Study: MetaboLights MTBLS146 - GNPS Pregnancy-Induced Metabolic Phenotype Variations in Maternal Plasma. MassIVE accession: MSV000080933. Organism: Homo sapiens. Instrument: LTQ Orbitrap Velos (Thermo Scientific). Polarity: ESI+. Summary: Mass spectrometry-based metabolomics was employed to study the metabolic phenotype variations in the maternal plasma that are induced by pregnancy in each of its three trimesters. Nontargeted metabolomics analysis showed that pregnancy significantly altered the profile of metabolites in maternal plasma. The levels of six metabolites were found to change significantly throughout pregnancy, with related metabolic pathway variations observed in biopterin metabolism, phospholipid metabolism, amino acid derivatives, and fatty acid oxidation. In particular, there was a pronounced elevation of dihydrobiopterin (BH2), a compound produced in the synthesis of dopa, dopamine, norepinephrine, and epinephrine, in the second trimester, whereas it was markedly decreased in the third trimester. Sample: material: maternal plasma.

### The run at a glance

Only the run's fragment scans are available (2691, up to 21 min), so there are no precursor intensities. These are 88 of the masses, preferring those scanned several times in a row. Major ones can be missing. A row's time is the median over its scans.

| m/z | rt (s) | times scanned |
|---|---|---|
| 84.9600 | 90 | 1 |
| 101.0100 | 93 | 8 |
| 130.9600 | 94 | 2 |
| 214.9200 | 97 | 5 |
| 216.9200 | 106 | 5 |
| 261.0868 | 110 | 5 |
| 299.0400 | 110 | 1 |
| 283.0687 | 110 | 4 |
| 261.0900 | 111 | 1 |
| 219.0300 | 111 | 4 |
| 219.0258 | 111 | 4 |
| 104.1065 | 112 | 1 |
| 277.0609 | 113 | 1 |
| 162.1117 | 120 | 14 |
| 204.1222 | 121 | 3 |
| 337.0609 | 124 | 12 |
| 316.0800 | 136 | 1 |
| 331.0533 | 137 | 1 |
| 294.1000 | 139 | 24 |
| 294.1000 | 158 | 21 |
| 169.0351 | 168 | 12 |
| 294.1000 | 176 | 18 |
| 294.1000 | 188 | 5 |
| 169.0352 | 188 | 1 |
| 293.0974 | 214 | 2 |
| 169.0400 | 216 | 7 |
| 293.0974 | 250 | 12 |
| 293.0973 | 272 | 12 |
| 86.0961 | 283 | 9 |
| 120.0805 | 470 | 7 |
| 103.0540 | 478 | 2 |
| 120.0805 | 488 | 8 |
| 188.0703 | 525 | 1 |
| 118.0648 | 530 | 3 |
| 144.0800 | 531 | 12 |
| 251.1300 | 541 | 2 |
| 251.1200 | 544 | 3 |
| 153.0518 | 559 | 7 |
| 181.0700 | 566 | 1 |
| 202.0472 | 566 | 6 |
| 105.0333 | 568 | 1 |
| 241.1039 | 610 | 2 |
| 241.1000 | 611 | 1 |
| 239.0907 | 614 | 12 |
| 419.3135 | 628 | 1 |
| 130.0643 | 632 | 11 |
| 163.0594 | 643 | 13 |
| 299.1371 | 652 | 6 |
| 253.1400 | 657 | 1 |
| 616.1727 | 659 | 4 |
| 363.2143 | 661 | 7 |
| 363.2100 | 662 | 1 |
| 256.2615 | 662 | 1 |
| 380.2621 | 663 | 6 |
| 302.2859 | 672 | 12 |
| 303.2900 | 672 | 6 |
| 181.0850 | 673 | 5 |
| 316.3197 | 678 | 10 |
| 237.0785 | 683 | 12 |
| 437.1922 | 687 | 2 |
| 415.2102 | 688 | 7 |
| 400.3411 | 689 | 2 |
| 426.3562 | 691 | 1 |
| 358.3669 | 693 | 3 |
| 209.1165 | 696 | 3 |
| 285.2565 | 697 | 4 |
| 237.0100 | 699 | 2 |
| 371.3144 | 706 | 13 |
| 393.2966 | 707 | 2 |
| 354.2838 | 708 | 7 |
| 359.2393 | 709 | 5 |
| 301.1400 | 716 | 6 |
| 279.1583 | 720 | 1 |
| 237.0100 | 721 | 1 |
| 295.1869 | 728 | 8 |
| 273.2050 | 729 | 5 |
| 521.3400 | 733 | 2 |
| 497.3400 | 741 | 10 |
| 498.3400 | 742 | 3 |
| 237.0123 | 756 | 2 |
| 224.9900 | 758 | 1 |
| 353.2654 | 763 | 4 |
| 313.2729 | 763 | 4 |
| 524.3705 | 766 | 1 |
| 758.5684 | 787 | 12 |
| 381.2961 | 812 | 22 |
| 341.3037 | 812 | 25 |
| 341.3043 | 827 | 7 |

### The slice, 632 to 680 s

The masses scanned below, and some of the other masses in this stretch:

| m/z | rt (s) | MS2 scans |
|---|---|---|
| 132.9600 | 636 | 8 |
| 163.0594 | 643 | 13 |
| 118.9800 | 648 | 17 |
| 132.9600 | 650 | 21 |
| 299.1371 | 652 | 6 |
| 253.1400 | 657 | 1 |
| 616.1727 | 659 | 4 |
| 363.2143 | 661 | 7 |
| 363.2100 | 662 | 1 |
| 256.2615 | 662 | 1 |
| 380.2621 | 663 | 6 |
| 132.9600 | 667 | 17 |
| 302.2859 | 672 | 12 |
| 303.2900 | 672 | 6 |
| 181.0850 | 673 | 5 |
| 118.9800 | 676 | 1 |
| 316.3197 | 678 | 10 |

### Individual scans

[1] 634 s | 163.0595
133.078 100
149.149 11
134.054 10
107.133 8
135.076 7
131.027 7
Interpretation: Ion formula probably C6H11O5+. A better scan would help confirm this. Some main peaks are unassigned, so the spectrum may be mixed.

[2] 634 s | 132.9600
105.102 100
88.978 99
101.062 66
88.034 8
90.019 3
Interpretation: Likely inorganic or metal-containing ion. A better scan would help confirm this.

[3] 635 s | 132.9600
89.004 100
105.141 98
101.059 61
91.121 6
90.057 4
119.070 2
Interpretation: Likely inorganic or metal-containing ion. A better scan would help confirm this.

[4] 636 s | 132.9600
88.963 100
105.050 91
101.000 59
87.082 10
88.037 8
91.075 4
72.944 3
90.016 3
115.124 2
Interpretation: Likely inorganic or metal-containing ion. A better scan would help confirm this.

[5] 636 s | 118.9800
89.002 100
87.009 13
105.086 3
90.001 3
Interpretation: Likely inorganic or metal-containing ion. A better scan would help confirm this.

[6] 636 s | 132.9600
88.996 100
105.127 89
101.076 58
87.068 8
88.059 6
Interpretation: Likely inorganic or metal-containing ion. A better scan would help confirm this.

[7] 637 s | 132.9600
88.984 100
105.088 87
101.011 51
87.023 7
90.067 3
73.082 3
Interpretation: Likely inorganic or metal-containing ion. A better scan would help confirm this.

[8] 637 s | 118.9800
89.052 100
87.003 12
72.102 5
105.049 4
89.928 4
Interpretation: Likely inorganic or metal-containing ion. A better scan would help confirm this.

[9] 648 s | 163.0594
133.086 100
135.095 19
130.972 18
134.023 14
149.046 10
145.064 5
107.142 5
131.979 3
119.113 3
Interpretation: Ion formula probably C6H11O5+. A better scan would help confirm this. Some main peaks are unassigned, so the spectrum may be mixed.

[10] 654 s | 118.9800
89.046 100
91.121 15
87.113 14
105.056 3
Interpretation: Likely inorganic or metal-containing ion. A better scan would help confirm this.

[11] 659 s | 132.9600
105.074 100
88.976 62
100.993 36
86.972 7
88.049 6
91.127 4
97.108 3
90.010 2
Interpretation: Likely inorganic or metal-containing ion. A better scan would help confirm this.

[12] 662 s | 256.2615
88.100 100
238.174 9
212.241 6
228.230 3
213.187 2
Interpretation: Ion formula probably C16H34NO+. A better scan would help confirm this. Some main peaks are unassigned, so the spectrum may be mixed.

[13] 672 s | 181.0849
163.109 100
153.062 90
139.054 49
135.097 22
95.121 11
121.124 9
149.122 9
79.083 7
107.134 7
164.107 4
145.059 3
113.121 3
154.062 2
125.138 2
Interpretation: Ion formula probably C10H13O3+. A better scan would help confirm this. Some main peaks are unassigned, so the spectrum may be mixed.

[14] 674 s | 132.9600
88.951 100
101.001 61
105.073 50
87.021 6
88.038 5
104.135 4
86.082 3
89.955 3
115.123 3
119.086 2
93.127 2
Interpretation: Likely inorganic or metal-containing ion. A better scan would help confirm this.

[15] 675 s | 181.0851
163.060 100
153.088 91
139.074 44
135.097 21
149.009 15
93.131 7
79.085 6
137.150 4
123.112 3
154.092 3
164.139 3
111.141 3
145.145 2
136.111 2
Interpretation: Ion formula probably C10H13O3+. A better scan would help confirm this. Some main peaks are unassigned, so the spectrum may be mixed.

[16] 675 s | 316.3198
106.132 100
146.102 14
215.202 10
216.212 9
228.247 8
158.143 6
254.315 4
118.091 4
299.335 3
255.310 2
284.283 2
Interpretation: Ion formula probably C19H42NO2+. A better scan would help confirm this. Some main peaks are unassigned, so the spectrum may be mixed.

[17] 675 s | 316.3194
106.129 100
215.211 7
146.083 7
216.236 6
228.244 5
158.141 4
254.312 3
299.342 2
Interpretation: Ion formula probably C19H42NO2+. A better scan would help confirm this. Some main peaks are unassigned, so the spectrum may be mixed.

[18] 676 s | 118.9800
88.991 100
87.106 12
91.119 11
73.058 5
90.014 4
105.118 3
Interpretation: Likely inorganic or metal-containing ion. A better scan would help confirm this.

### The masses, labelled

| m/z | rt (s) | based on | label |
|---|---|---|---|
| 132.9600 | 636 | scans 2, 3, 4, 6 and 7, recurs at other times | probably an inorganic or metal-containing ion (perhaps background, or a peak's tail) |
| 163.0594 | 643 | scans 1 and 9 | tentatively C6H11O5+ (the spectrum may be mixed) |
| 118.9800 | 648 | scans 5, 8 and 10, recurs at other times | probably an inorganic or metal-containing ion (perhaps background, or a peak's tail) |
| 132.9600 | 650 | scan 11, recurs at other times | probably an inorganic or metal-containing ion (perhaps background, or a peak's tail) |
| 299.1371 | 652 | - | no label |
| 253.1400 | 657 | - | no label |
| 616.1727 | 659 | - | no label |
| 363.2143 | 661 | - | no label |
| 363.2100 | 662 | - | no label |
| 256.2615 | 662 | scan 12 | tentatively C16H34NO+ (the spectrum may be mixed) |
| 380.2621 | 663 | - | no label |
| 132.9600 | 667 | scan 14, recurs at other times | probably an inorganic or metal-containing ion (perhaps background, or a peak's tail) |
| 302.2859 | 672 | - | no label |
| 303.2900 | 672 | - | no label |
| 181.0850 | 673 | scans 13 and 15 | tentatively C10H13O3+ (the spectrum may be mixed) |
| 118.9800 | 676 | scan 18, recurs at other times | probably an inorganic or metal-containing ion (perhaps background, or a peak's tail) |
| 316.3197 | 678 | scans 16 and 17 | tentatively C19H42NO2+ (the spectrum may be mixed) |